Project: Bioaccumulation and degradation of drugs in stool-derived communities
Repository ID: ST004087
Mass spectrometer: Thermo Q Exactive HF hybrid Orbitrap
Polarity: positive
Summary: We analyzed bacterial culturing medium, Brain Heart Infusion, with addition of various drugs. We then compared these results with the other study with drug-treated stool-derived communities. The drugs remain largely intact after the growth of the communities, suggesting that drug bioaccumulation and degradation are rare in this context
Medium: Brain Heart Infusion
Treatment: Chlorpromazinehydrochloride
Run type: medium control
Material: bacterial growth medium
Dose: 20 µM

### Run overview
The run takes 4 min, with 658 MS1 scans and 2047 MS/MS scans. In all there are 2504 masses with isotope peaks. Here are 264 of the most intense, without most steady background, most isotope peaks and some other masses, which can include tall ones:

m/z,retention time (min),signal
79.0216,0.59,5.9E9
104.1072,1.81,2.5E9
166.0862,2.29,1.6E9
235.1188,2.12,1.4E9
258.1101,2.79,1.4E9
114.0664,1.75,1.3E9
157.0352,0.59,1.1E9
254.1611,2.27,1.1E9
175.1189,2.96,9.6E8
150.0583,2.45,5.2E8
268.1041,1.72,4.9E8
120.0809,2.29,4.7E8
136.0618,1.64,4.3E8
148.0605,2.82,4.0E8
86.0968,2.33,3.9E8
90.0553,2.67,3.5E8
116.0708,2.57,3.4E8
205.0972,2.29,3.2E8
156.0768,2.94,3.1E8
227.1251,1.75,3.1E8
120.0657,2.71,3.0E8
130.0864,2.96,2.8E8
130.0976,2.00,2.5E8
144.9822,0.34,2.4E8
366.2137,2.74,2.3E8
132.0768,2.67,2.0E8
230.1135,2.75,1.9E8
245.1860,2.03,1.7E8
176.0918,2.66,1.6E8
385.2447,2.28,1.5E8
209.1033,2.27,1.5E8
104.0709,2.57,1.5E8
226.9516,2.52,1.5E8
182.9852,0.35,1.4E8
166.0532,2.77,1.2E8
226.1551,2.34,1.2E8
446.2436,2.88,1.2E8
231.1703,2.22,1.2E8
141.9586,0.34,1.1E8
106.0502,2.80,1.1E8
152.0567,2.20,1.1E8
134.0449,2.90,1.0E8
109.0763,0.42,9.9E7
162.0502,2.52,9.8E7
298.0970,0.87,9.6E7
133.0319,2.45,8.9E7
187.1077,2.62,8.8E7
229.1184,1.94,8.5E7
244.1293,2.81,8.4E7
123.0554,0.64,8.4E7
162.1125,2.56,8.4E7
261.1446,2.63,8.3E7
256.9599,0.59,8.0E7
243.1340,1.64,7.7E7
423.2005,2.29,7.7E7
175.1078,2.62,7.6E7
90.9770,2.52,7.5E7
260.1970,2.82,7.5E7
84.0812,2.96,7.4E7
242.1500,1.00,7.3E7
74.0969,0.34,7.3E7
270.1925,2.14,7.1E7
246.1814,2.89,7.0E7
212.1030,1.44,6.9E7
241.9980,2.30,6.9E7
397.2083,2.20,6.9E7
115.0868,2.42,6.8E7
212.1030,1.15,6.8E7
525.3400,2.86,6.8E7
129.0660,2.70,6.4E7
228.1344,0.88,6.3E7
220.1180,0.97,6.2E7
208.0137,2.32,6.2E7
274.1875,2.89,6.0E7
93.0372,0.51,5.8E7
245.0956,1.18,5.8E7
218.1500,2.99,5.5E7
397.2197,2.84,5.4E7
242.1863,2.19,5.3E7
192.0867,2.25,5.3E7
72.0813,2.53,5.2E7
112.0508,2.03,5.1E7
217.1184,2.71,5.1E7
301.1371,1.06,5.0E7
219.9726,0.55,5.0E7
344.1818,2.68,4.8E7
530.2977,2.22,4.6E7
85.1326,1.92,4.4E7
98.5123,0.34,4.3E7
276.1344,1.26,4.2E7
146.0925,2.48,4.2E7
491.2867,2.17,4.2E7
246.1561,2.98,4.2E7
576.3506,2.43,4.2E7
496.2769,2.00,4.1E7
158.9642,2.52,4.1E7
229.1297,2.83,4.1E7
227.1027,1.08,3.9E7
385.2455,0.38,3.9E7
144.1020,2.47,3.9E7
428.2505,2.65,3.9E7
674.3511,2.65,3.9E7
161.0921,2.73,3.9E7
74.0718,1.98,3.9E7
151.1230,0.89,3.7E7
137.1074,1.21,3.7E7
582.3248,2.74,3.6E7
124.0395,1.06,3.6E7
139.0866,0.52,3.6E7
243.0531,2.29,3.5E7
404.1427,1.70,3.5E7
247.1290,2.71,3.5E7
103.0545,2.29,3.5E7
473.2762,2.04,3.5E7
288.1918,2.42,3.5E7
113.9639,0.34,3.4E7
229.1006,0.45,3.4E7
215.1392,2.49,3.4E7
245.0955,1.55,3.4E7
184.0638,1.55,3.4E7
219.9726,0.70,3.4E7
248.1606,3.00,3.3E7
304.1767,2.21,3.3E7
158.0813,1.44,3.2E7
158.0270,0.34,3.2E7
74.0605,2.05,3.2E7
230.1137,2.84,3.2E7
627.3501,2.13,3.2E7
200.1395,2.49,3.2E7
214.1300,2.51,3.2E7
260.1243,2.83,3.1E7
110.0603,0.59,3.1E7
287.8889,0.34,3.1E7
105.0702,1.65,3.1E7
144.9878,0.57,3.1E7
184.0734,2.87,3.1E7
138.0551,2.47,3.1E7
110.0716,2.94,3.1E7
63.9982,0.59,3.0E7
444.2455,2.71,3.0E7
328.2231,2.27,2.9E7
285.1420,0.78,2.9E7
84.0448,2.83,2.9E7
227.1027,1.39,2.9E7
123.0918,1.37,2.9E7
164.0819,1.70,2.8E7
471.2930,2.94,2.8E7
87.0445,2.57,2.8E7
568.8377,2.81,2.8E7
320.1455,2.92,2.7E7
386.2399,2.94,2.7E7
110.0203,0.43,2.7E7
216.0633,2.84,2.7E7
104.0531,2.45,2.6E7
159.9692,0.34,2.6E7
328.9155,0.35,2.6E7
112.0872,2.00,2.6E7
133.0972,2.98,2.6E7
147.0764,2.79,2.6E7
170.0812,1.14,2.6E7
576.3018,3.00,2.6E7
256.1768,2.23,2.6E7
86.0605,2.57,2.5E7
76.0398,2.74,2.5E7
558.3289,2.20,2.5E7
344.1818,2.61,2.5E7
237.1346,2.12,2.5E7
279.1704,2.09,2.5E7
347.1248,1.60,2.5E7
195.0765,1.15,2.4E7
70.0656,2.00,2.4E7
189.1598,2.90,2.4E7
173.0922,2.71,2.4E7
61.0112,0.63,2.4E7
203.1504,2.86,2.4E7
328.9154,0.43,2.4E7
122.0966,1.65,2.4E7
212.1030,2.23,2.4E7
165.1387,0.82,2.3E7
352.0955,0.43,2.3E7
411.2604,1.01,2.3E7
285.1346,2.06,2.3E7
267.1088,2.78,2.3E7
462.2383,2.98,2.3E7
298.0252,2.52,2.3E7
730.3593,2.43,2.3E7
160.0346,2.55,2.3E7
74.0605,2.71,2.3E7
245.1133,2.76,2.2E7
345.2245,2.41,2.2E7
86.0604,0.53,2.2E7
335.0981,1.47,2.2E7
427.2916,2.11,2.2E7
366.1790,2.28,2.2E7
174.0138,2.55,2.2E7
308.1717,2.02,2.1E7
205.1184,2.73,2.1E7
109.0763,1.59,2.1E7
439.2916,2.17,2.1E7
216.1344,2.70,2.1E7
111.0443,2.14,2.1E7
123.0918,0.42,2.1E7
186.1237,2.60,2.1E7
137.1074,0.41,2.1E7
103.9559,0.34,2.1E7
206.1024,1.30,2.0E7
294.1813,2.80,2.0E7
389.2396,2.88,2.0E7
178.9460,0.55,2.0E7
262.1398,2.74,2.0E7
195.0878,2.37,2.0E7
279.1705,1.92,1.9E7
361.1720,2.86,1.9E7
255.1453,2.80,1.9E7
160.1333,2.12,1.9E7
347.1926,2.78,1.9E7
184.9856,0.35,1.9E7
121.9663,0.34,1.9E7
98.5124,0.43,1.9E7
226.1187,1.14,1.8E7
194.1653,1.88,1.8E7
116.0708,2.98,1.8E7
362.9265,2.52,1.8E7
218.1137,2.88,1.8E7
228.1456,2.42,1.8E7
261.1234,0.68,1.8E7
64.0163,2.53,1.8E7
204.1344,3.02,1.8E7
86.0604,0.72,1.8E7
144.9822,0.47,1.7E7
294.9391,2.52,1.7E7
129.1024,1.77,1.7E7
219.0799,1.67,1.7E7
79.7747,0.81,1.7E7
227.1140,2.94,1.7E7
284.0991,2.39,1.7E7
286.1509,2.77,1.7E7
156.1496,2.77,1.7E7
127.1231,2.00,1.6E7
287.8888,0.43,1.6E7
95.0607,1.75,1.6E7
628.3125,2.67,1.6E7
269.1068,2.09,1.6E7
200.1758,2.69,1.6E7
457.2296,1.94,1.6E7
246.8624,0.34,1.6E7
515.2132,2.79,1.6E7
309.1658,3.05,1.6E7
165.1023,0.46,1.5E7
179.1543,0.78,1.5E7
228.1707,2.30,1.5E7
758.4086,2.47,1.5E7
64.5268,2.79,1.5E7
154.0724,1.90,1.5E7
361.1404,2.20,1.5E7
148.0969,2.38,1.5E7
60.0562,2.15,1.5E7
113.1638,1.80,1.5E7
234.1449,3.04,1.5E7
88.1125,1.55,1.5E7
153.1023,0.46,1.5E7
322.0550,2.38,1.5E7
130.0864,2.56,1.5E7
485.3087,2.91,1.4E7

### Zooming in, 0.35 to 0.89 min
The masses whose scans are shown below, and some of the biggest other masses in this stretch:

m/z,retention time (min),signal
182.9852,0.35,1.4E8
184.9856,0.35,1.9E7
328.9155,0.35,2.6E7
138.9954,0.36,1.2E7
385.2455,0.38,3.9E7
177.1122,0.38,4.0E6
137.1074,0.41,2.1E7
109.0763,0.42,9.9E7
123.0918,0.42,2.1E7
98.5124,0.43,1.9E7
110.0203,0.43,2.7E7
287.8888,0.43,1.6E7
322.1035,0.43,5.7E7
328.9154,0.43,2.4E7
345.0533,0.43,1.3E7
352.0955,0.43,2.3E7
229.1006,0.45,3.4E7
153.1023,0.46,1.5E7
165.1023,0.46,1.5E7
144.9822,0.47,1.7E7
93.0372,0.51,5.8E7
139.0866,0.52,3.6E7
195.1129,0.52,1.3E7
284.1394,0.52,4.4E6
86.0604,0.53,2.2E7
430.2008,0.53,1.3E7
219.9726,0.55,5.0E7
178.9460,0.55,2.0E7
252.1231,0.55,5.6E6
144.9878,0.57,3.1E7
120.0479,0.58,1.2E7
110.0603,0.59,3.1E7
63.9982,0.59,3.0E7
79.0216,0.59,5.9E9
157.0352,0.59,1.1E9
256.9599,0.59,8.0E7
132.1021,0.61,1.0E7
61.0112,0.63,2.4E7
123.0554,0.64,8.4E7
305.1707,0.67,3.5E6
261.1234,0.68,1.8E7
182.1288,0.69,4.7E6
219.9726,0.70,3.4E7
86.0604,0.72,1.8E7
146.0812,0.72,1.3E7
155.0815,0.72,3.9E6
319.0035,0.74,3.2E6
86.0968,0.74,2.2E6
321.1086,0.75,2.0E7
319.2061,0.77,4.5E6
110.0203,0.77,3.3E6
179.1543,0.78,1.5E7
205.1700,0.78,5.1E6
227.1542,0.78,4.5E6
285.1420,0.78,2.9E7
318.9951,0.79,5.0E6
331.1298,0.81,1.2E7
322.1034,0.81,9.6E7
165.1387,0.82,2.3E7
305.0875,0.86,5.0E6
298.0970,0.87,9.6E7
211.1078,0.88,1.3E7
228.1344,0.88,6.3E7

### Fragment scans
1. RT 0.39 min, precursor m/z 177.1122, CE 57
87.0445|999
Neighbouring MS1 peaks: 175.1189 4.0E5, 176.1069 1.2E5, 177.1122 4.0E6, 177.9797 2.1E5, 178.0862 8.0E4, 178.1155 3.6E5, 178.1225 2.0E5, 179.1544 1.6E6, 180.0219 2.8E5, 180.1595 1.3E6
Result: C8H17O4+; most likely C8H16O4 as [M+H]+. No structure assigned. (p = 0.99).
Fragment ions: 87.0445 C4H7O2+ (loss of C4H10O2)
Chance of each structure for C8H16O4 [M+H]+: 2-(2-ethoxyethoxy)ethyl acetate, CCOCCOCCOC(C)=O (0.46); not listed (0.54)

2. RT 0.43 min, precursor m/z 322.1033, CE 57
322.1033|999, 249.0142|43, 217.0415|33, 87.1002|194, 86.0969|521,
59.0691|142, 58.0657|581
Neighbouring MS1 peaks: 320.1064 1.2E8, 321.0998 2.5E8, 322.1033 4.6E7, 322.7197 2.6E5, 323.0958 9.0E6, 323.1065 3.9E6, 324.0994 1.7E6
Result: Fragments with one fitting formula: 86.0969 C5H12N+, 58.0657 C3H8N+. Commonly read as 86.0969 (leucine or isoleucine immonium), though other structures fit. Formula: undetermined. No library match.

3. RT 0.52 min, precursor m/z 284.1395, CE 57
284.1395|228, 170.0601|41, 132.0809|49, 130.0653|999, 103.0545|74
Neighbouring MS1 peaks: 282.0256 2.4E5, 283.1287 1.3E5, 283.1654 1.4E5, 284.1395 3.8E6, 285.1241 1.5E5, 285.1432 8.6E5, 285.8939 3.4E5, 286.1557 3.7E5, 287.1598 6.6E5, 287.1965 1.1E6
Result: Level 2: cyclo(L-Trp-L-Pro) | C16H17N3O2 | [M+H]+ | C1(=O)C(Cc2c[nH]c3ccccc23)NC(=O)C2CCCN12. Class: Carboxylic acids and derivatives.
Fragment ions: 284.1395 C16H18N3O2+ (precursor); 170.0601 C11H8NO+; 132.0809 C9H10N+ from *Cc1c[nH]c2ccccc12; 130.0653 C9H8N+ indolylmethyl (quinolinium); 103.0545 C8H7+

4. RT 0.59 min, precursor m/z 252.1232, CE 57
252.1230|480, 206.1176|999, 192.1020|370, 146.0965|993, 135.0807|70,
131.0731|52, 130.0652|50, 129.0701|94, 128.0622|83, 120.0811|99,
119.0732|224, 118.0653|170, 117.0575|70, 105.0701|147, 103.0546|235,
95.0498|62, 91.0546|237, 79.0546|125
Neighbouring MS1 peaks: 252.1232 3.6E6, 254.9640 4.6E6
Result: C13H18NO4+; most likely C13H17NO4 as [M+H]+. No structure assigned. (p = 0.96). Likely class: Carboxylic acids and derivatives.
Fragment ions: 252.1230 C13H18NO4+ (precursor); 206.1176 C12H16NO2+ (loss of CH2O2); 192.1020 C11H14NO2+ (loss of C2H4O2); 146.0965 C10H12N+; 135.0807 C9H11O+; 130.0652 C9H8N+; 129.0701 C10H9+; 120.0811 C8H10N+; 119.0732 C8H9N+•; 118.0653 C8H8N+; 105.0701 C8H9+; 103.0546 C8H7+; 95.0498 C6H7O+; 91.0546 C7H7+; 79.0546 C6H7+
Chance of each structure for C13H17NO4 [M+H]+: COC(=O)C(C)NC(Cc1ccccc1)C(=O)O (in silico) (0.10); 1-methyl hydrogen 3-phenyl-2(s),2'(s)-iminodipropionate, COC(=O)C(Cc1ccccc1)NC(C)C(=O)O (0.08); CC(CC(=O)O)NC(Cc1ccccc1)C(=O)O (in silico) (0.04); not listed (0.78)

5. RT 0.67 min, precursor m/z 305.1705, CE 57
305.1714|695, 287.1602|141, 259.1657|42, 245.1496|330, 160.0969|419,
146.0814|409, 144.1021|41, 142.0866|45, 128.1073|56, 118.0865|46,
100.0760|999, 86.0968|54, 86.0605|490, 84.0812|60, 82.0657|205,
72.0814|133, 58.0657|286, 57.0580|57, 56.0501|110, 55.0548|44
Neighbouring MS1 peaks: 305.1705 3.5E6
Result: C13H25N2O6+; most likely C13H24N2O6 as [M+H]+. No structure assigned. (p = 0.85). Likely class: Carboxylic acids and derivatives.
Fragment ions: 305.1714 C13H25N2O6+ (precursor); 287.1602 C13H23N2O5+ (loss of H2O); 259.1657 C12H23N2O4+ (loss of CH2O2); 245.1496 C11H21N2O4+ (loss of C2H4O2); 160.0969 C7H14NO3+; 146.0814 C6H12NO3+; 144.1021 C7H14NO2+; 142.0866 C7H12NO2+; 128.1073 C7H14NO+; 118.0865 C5H12NO2+; 100.0760 C5H10NO+; 86.0968 C5H12N+; 86.0605 C4H8NO+; 84.0812 C5H10N+; 82.0657 C5H8N+; 72.0814 C4H10N+; 58.0657 C3H8N+; 56.0501 C3H6N+; 55.0548 C4H7+

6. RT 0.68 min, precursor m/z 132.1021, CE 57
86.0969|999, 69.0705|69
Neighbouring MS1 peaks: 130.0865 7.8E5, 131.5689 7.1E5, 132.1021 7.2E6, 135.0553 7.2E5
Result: Tentatively Isoleucine, CCC(C)C(N)C(=O)O or a related isomer (C6H13NO2, [M+H]+). (p = 0.53). Likely class: Carboxylic acids and derivatives.
Fragment ions: 86.0969 C5H12N+ (loss of CH2O2); 69.0705 C5H9+ (loss of CH5NO2)

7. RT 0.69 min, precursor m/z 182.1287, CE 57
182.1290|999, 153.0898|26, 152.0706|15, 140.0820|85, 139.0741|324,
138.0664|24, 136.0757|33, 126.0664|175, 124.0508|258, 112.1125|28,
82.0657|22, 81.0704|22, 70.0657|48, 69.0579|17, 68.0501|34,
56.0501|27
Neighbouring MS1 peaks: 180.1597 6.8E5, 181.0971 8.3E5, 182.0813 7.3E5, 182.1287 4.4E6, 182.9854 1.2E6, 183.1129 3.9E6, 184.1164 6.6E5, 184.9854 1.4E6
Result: C9H16N3O+; most likely C9H15N3O as [M+H]+. No structure assigned. (p = 0.88).
Fragment ions: 182.1290 C9H16N3O+ (precursor); 140.0820 C6H10N3O+ (loss of C3H6); 139.0741 C6H9N3O+•; 138.0664 C6H8N3O+ (loss of C3H8); 136.0757 C8H10NO+ (loss of CH6N2); 126.0664 C5H8N3O+ (loss of C4H8); 124.0508 C5H6N3O+ (loss of C4H10); 112.1125 C7H14N+ (loss of C2H2N2O); 82.0657 C5H8N+; 81.0704 C6H9+; 70.0657 C4H8N+; 68.0501 C4H6N+; 56.0501 C3H6N+

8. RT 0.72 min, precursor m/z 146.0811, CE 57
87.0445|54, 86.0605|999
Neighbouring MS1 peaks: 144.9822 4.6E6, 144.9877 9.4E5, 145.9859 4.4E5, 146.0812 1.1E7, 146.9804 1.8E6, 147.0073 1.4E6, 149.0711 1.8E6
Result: [M+H]+ of C6H11NO3, probably 4-acetamidobutanoate, CC(=O)NCCCC(=O)O. This scan alone may not settle the call. (p = 0.71).
Fragment ions: 87.0445 C4H7O2+ from *CCCC(=O)O; 86.0605 C4H8NO+ from *CCNC(C)=O
Chance of each structure for C6H11NO3 [M+H]+: 4-acetamidobutanoate, CC(=O)NCCCC(=O)O (0.71); not listed (0.29)

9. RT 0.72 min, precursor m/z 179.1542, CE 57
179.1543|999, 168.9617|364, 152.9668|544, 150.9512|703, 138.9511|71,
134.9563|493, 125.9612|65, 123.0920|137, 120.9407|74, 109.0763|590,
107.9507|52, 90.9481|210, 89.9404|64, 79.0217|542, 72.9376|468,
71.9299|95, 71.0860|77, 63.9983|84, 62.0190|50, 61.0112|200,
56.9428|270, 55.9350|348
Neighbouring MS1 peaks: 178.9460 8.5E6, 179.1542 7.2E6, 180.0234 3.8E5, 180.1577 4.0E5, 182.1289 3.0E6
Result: Ion formula probably C11H19N2+. Much of the strong signal is not assigned to this ion. The spectrum may be mixed.

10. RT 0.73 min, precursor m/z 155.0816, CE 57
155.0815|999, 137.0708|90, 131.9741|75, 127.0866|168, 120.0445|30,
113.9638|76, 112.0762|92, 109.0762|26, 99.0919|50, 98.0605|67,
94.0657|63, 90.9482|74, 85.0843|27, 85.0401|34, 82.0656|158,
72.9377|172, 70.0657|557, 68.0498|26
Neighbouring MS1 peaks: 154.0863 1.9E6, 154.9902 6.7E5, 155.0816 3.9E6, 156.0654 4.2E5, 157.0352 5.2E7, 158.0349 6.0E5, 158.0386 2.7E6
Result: Likely Cyclo-prolylglycine, O=C1NCC(=O)N2CCCC12 or a close isomer (C7H10N2O2, [M+H]+). (p = 0.79).
Fragment ions: 155.0815 C7H11N2O2+ (precursor); 137.0708 C7H9N2O+ (loss of H2O); 127.0866 C6H11N2O+ (loss of CO); 120.0445 C7H6NO+ (loss of H2O + NH3); 112.0762 C6H10NO+ (loss of HNCO); 109.0762 C6H9N2+ (loss of CH2O2); 99.0919 C5H11N2+ (loss of C2O2); 98.0605 C5H8NO+ (loss of C2H3NO); 94.0657 C6H8N+ (loss of CH3NO2); 85.0401 C3H5N2O+ (loss of C4H6O); 82.0656 C5H8N+ (loss of C2H3NO2); 70.0657 C4H8N+ (loss of C3H3NO2); 68.0498 C4H6N+ (loss of C3H5NO2)

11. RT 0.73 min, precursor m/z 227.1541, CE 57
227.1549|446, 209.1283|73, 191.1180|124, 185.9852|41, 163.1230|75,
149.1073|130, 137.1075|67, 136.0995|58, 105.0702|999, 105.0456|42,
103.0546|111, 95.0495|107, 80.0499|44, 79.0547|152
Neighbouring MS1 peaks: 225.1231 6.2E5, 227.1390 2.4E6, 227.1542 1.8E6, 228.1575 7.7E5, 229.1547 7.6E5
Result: Fragments with one fitting formula: 149.1073 C9H13N2+, 105.0702 C8H9+, 103.0546 C8H7+, 79.0547 C6H7+. Formula: undetermined. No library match. The spectrum may be mixed.

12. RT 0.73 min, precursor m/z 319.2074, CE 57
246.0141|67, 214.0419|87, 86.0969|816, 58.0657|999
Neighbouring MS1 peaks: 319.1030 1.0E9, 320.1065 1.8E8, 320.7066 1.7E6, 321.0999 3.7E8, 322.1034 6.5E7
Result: Fragments with one fitting formula: 86.0969 C5H12N+, 58.0657 C3H8N+. Commonly read as 86.0969 (leucine or isoleucine immonium), though other structures fit. Formula: undetermined. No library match. The spectrum may be mixed.

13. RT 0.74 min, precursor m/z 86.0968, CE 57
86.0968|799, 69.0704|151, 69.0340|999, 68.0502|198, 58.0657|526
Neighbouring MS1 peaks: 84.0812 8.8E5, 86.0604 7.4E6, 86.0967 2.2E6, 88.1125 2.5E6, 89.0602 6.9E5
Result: Composition C5H12N+; not identified further. This scan alone may not settle the call. The spectrum may be mixed.

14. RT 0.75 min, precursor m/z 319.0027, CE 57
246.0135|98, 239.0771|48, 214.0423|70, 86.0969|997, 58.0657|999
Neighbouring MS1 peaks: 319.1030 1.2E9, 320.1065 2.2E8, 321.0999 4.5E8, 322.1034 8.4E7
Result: Fragments with one fitting formula: 86.0969 C5H12N+, 58.0657 C3H8N+. Commonly read as 86.0969 (leucine or isoleucine immonium), though other structures fit. Tentative formulas, best first: C8H12N2NaO6S2+ 0.28. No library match. The spectrum may be mixed.

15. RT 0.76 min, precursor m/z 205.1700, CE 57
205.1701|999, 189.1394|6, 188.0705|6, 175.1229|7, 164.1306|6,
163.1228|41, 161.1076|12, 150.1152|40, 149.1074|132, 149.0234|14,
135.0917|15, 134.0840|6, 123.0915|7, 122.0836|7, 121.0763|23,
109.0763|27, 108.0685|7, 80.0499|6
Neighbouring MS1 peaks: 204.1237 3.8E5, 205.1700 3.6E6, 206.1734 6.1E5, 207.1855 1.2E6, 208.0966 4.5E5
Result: C13H21N2+; most likely C13H20N2 as [M+H]+. No structure assigned. (p = 0.85).
Fragment ions: 205.1701 C13H21N2+ (precursor); 189.1394 C12H17N2+ (loss of CH4); 175.1229 C11H15N2+ (loss of C2H6); 163.1228 C10H15N2+ (loss of C3H6); 161.1076 C10H13N2+ (loss of C3H8); 150.1152 C9H14N2+•; 149.1074 C9H13N2+ (loss of C4H8); 135.0917 C8H11N2+ (loss of C5H10); 123.0915 C7H11N2+ (loss of C6H10); 121.0763 C7H9N2+ (loss of C6H12); 109.0763 C6H9N2+ (loss of C7H12); 80.0499 C5H6N+

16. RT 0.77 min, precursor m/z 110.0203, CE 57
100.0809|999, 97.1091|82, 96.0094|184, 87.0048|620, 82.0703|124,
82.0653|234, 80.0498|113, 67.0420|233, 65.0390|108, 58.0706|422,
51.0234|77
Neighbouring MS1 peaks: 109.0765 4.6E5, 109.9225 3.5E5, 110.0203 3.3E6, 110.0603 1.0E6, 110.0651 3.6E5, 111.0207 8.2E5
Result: Reads as inorganic or metal-containing ion. This scan alone may not settle the call. (p = 0.90)

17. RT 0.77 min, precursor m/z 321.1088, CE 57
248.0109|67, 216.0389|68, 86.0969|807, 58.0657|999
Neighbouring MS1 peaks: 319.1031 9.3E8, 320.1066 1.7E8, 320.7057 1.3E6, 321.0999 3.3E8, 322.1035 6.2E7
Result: Tentative formulas, best first: C16H21N2OS2+ 0.77; C15H17N2O6+ 0.14. The first would be C16H20N2OS2 as [M+H]+. Under C16H21N2OS2+: fragment formulas: 86.0969 C5H12N+, 58.0657 C3H8N+. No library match. The spectrum may be mixed.

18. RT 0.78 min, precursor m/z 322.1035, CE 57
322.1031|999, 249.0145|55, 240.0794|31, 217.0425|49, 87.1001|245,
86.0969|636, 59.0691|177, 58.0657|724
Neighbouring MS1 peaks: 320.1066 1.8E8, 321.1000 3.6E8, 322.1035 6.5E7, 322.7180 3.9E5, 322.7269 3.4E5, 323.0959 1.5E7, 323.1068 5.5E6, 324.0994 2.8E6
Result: Fragments with one fitting formula: 86.0969 C5H12N+, 58.0657 C3H8N+. Commonly read as 86.0969 (leucine or isoleucine immonium), though other structures fit. Formula: undetermined. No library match.

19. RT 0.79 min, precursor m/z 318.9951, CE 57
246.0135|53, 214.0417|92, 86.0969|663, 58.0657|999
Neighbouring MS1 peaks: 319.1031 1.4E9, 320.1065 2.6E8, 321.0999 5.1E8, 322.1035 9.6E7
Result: Fragments with one fitting formula: 86.0969 C5H12N+, 58.0657 C3H8N+. Commonly read as 86.0969 (leucine or isoleucine immonium), though other structures fit. Formula: undetermined. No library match. The spectrum may be mixed.

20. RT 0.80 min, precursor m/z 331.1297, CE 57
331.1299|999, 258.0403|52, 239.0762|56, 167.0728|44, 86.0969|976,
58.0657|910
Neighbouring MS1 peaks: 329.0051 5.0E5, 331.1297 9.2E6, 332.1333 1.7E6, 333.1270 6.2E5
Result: [M+H]+ of C18H22N2S2, probably CSc1ccc2c(c1)N(CCCN(C)C)c1ccccc1S2. (p = 0.71).
Fragment ions: 331.1299 C18H23N2S2+ (precursor); 86.0969 C5H12N+ from *CCCN(C)C; 58.0657 C3H8N+ dimethyliminium
Chance of each structure for C18H22N2S2 [M+H]+: CSc1ccc2c(c1)N(CCCN(C)C)c1ccccc1S2 (0.71); not listed (0.29)

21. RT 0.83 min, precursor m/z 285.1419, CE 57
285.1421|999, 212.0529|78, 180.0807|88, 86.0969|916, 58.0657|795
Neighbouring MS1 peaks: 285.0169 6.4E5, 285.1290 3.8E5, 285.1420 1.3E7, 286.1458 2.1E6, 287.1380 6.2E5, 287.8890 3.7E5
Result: C17H21N2S+; most likely C17H20N2S as [M+H]+. No structure assigned. (p = 0.98).
Fragment ions: 285.1421 C17H21N2S+ (precursor); 212.0529 C13H10NS+ (loss of C4H11N); 180.0807 C13H10N+; 86.0969 C5H12N+; 58.0657 C3H8N+
Chance of each structure for C17H20N2S [M+H]+: promazine, CN(C)CCCN1c2ccccc2Sc2ccccc21 (0.26); not listed (0.74)

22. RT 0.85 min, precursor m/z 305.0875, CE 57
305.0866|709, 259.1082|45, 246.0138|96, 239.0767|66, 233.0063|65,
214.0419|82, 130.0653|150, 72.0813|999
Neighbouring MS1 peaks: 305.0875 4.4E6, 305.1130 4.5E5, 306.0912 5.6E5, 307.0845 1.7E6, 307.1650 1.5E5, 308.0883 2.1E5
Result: [M+H]+ of C16H17ClN2S, probably 3-(2-chloro-10-phenothiazinyl)-N-methyl-1-propanamine, CNCCCN1c2ccccc2Sc2ccc(Cl)cc21. (p = 0.81). Likely class: Benzothiazines.
Fragment ions: 305.0866 C16H18ClN2S+ (precursor); 246.0138 C13H9ClNS+ from *CN1c2ccccc2Sc2ccc(Cl)cc21; 214.0419 C13H9ClN+ (loss of C3H9NS); 130.0653 C9H8N+; 72.0813 C4H10N+ from *CCCNC
Chance of each structure for C16H17ClN2S [M+H]+: 3-(2-chloro-10-phenothiazinyl)-N-methyl-1-propanamine, CNCCCN1c2ccccc2Sc2ccc(Cl)cc21 (0.81); not listed (0.19)

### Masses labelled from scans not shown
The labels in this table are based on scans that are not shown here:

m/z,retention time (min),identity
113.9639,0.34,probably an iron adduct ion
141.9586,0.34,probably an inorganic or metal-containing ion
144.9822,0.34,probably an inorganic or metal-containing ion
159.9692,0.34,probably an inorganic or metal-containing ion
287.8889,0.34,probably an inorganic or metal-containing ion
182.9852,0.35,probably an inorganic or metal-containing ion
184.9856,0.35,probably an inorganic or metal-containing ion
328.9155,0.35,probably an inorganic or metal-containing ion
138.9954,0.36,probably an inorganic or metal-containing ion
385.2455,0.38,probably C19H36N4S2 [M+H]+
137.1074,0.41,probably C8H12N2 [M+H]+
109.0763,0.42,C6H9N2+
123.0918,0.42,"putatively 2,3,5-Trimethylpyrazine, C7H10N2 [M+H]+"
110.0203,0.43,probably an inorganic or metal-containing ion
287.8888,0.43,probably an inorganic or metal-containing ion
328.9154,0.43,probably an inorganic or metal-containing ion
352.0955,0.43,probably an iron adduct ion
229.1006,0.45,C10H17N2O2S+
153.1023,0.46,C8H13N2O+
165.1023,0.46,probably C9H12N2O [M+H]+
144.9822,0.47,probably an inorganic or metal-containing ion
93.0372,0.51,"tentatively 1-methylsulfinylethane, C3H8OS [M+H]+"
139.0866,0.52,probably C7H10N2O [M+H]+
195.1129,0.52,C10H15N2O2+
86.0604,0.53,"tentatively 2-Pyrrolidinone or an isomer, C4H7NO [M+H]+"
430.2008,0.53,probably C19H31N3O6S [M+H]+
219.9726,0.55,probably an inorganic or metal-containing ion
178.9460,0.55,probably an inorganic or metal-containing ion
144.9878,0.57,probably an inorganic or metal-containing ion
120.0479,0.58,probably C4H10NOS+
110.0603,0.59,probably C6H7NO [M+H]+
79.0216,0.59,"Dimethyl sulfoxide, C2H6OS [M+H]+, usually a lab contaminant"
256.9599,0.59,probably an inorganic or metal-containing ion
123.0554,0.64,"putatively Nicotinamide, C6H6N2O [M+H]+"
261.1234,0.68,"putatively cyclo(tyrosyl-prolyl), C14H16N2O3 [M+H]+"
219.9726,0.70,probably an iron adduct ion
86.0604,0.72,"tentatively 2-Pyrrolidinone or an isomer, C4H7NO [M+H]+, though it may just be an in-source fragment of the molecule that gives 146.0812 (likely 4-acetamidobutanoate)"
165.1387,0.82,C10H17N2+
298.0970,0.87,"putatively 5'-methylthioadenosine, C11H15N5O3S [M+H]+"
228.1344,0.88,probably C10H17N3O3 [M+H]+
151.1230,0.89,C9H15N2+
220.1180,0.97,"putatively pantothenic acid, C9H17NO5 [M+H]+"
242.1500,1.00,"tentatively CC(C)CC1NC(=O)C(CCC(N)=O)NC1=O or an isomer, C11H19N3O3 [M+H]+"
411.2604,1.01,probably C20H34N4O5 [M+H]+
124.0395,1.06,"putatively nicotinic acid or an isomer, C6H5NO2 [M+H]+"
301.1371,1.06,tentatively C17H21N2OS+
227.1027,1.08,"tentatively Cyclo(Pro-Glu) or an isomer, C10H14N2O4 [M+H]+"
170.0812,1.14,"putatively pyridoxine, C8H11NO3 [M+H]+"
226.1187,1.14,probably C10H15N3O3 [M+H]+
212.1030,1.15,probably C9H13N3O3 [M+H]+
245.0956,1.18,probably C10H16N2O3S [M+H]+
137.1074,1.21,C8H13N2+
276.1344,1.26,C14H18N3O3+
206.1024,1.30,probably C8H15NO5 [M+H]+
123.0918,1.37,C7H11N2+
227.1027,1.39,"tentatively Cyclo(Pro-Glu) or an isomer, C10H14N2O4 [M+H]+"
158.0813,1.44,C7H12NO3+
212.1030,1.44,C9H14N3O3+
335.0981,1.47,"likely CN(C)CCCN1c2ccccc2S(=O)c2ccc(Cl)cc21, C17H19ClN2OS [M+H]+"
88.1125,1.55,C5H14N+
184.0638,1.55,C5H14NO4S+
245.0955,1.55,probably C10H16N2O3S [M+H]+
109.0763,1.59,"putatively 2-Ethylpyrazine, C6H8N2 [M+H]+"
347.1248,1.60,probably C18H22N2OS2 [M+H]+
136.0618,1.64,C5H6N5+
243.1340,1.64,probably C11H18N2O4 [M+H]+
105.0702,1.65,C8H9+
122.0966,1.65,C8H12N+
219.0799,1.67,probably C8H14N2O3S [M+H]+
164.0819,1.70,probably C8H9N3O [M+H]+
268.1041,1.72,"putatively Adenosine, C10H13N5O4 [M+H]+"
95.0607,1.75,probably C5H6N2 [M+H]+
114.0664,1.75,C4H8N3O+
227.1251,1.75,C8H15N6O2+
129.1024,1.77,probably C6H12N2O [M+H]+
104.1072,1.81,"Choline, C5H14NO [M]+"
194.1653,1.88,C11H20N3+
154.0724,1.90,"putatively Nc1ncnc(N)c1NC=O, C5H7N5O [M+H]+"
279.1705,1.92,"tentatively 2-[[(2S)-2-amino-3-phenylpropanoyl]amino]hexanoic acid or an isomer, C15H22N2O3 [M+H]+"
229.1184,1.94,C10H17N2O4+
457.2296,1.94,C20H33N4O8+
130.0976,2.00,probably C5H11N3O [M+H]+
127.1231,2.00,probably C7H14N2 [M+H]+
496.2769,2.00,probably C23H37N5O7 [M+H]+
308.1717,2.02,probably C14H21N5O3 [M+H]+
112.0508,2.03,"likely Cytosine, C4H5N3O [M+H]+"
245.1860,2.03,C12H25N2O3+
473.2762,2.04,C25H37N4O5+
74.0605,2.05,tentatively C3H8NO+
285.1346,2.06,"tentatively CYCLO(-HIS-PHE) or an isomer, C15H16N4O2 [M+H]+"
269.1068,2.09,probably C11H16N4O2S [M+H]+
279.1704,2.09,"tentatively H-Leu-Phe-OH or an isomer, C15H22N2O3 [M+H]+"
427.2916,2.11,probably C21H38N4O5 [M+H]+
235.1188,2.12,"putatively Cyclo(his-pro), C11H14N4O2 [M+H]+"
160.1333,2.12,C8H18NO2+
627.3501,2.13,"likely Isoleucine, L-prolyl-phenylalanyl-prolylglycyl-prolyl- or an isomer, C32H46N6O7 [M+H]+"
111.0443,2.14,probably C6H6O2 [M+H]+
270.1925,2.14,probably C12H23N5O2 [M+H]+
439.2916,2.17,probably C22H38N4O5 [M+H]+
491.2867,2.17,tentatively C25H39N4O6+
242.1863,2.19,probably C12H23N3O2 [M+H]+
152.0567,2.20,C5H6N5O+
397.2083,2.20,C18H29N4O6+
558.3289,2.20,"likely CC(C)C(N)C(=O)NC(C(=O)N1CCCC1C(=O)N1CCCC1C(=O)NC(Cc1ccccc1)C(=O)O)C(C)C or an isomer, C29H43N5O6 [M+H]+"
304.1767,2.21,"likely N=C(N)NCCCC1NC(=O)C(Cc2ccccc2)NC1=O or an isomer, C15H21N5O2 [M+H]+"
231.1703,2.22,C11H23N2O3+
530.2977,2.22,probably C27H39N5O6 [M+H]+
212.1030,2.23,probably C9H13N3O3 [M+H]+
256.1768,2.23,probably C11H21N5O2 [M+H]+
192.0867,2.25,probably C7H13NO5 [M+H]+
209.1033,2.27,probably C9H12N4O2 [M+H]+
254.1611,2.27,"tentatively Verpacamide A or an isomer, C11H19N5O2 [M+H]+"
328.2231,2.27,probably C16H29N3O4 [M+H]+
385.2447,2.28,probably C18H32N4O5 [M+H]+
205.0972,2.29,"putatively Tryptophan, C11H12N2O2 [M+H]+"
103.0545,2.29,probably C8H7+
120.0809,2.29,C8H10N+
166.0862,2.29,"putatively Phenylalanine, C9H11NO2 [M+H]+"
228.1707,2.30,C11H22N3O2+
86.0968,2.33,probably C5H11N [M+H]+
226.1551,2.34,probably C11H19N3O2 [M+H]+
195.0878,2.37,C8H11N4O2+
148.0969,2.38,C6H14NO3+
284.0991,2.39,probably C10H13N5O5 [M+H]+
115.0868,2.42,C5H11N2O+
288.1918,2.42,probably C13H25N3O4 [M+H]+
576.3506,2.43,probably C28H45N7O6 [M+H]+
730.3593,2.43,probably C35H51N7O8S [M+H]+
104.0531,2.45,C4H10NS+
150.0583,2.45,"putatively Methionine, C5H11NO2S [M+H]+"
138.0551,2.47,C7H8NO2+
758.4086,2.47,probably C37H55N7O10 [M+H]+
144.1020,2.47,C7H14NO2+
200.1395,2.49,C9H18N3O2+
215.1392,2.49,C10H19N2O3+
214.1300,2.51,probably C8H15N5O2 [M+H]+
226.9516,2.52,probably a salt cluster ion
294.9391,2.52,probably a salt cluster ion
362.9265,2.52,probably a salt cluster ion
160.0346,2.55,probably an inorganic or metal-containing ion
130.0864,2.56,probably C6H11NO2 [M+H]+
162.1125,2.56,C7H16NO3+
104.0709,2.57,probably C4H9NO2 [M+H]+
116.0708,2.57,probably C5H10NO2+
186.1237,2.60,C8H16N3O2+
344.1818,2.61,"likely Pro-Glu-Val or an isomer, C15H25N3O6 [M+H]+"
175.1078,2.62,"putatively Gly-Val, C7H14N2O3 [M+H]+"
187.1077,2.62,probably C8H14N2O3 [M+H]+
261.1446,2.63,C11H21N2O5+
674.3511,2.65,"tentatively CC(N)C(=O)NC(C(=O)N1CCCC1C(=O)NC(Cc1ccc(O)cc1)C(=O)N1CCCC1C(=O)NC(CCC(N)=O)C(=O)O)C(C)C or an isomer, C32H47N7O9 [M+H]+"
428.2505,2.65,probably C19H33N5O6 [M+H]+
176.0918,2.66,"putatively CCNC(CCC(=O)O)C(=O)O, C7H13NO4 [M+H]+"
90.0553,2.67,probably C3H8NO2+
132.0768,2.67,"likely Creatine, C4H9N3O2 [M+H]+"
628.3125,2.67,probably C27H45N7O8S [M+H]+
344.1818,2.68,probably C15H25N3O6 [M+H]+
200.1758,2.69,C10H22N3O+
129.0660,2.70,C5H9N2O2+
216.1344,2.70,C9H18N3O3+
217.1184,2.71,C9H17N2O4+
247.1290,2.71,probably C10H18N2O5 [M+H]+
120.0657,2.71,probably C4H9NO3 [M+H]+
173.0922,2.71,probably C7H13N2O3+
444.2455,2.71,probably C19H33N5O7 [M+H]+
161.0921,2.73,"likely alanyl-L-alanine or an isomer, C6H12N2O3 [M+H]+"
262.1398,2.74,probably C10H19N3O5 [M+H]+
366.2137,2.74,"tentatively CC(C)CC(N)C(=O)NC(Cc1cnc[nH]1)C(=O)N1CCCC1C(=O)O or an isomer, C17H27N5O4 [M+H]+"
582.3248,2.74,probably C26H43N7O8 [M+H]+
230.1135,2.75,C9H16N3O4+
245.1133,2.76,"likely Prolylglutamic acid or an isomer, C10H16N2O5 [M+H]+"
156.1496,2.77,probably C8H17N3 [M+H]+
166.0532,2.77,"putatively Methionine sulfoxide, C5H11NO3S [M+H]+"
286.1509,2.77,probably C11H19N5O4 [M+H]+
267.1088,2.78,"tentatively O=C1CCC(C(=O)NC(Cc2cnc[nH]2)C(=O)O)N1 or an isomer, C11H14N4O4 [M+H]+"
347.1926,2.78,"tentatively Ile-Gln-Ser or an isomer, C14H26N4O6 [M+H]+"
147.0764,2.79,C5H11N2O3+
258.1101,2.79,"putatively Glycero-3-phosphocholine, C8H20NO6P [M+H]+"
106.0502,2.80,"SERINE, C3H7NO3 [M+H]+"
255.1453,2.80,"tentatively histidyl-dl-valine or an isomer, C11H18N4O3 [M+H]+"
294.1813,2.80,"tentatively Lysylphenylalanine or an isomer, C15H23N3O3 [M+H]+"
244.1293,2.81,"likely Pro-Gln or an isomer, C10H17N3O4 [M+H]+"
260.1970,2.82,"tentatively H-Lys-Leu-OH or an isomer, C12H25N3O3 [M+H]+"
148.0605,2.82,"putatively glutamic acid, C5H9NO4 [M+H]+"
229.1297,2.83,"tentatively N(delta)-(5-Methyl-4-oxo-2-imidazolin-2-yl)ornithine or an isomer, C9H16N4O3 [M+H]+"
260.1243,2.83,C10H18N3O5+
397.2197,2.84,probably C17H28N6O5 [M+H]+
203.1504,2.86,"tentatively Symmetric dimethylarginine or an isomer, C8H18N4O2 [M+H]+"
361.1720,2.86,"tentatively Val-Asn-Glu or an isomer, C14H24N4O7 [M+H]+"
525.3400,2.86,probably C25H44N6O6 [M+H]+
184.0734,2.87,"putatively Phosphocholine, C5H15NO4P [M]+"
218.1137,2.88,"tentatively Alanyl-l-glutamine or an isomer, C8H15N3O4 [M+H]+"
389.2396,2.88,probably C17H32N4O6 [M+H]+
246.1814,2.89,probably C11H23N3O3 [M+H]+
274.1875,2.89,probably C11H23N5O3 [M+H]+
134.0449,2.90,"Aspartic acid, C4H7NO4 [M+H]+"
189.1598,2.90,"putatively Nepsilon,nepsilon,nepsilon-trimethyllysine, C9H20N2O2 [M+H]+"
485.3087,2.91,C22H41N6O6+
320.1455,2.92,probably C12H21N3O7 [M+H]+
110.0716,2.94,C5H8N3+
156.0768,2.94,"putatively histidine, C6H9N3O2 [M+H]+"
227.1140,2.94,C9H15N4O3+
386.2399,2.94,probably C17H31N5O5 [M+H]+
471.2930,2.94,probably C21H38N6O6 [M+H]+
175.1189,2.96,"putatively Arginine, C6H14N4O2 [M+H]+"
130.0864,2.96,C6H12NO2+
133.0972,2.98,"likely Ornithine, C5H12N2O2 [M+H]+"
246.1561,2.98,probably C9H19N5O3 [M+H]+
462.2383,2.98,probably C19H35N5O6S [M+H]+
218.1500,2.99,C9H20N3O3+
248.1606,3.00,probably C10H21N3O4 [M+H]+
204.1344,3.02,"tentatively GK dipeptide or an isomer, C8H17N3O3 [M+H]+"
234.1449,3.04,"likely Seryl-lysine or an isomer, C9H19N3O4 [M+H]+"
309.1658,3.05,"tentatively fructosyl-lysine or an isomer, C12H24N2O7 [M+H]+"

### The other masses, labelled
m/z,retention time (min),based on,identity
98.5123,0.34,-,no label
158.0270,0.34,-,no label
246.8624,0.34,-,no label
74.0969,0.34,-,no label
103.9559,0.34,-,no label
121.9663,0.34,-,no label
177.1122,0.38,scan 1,probably C8H16O4 [M+H]+
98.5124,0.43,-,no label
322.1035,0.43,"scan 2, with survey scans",probably an isotope peak of 319.1030
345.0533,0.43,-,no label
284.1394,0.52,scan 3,"putatively cyclo(L-Trp-L-Pro), C16H17N3O2 [M+H]+"
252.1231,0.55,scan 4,probably C13H17NO4 [M+H]+
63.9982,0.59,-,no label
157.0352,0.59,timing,"probably [2M+H]+ of the molecule that gives 79.0216 (Dimethyl sulfoxide), usually a lab contaminant"
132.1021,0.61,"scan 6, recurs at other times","tentatively Isoleucine or an isomer, C6H13NO2 [M+H]+ (perhaps background, or a peak's tail)"
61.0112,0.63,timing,"probably [M+H-H2O]+ of the molecule that gives 79.0216 (Dimethyl sulfoxide), usually a lab contaminant"
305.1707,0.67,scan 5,probably C13H24N2O6 [M+H]+
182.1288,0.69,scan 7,probably C9H15N3O [M+H]+
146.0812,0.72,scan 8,"likely 4-acetamidobutanoate, C6H11NO3 [M+H]+"
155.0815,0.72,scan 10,"likely Cyclo-prolylglycine or an isomer, C7H10N2O2 [M+H]+"
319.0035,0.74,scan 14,no label
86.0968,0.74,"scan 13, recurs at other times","probably C5H12N+ (the spectrum may be mixed) (perhaps background, or a peak's tail)"
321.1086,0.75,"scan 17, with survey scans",probably an isotope peak of 319.1030
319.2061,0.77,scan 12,no label
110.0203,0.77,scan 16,probably an inorganic or metal-containing ion
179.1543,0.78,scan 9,tentatively C11H19N2+ (the spectrum may be mixed)
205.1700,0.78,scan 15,probably C13H20N2 [M+H]+
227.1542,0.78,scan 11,no label
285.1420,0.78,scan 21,probably C17H20N2S [M+H]+
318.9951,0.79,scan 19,no label
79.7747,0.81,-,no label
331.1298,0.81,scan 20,"likely CSc1ccc2c(c1)N(CCCN(C)C)c1ccccc1S2, C18H22N2S2 [M+H]+"
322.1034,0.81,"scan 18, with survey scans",probably an isotope peak of 319.1030
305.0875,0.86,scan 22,"likely 3-(2-chloro-10-phenothiazinyl)-N-methyl-1-propanamine, C16H17ClN2S [M+H]+"
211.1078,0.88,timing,probably [M+H-NH3]+ of the molecule that gives 228.1344 (C10H17N3O3)
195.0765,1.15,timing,probably [M+H-NH3]+ of the molecule that gives 212.1030 (C9H13N3O3)
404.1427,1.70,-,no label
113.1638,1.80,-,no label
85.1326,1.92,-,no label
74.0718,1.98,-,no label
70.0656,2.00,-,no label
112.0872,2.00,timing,probably [M+H-H2O]+ of the molecule that gives 130.0976 (C5H11N3O)
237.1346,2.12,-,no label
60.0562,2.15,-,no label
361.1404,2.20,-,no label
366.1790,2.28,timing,probably [M+K]+ of the molecule that gives 328.2231 (C16H29N3O4)
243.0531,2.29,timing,probably [M+K]+ of the molecule that gives 205.0972 (putatively Tryptophan)
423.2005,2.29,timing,probably [M+K]+ of the molecule that gives 385.2447 (C18H32N4O5)
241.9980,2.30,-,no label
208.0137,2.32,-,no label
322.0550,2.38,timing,probably [M+K]+ of the molecule that gives 284.0991 (C10H13N5O5)
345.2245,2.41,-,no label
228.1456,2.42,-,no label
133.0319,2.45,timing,probably [M+H-NH3]+ of the molecule that gives 150.0583 (putatively Methionine)
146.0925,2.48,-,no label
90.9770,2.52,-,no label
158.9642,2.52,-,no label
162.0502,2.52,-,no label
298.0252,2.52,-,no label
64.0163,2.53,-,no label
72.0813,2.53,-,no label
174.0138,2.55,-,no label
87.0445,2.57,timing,probably [M+H-NH3]+ of the molecule that gives 104.0709 (C4H9NO2)
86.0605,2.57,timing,probably [M+H-H2O]+ of the molecule that gives 104.0709 (C4H9NO2)
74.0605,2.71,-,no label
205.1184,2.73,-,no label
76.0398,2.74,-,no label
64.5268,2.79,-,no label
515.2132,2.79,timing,probably [2M+H]+ of the molecule that gives 258.1101 (putatively Glycero-3-phosphocholine)
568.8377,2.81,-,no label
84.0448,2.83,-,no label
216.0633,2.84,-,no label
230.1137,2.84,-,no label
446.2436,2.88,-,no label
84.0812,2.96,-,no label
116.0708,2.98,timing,probably [M+H-NH3]+ of the molecule that gives 133.0972 (likely Ornithine)
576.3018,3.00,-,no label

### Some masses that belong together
- At 0.59 min, 3 masses probably come from one molecule, Dimethyl sulfoxide (C2H6OS), usually a lab contaminant: 79.0216 [M+H]+, 61.0112 [M+H-H2O]+ and 157.0352 [2M+H]+.
- At 0.88 min, 2 masses probably come from one molecule, C10H17N3O3: 228.1344 [M+H]+ and 211.1078 [M+H-NH3]+.
- At 1.15 min, 2 masses probably come from one molecule, C9H13N3O3: 212.1030 [M+H]+ and 195.0765 [M+H-NH3]+.
- At 2.00 min, 2 masses probably come from one molecule, C5H11N3O: 130.0976 [M+H]+ and 112.0872 [M+H-H2O]+.
- At 2.27 min, 2 masses probably come from one molecule, C16H29N3O4: 328.2231 [M+H]+ and 366.1790 [M+K]+.
- At 2.28 min, 2 masses probably come from one molecule, C18H32N4O5: 385.2447 [M+H]+ and 423.2005 [M+K]+.
- At 2.29 min, 2 masses probably come from one molecule, putatively Tryptophan (C11H12N2O2): 205.0972 [M+H]+ and 243.0531 [M+K]+.
- At 2.39 min, 2 masses probably come from one molecule, C10H13N5O5: 284.0991 [M+H]+ and 322.0550 [M+K]+.
- At 2.45 min, 2 masses probably come from one molecule, putatively Methionine (C5H11NO2S): 150.0583 [M+H]+ and 133.0319 [M+H-NH3]+.
- At 2.57 min, 3 masses probably come from one molecule, C4H9NO2: 104.0709 [M+H]+, 86.0605 [M+H-H2O]+ and 87.0445 [M+H-NH3]+.
- At 2.79 min, 2 masses probably come from one molecule, putatively Glycero-3-phosphocholine (C8H20NO6P): 258.1101 [M+H]+ and 515.2132 [2M+H]+.
- At 2.98 min, 2 masses probably come from one molecule, likely Ornithine (C5H12N2O2): 133.0972 [M+H]+ and 116.0708 [M+H-NH3]+.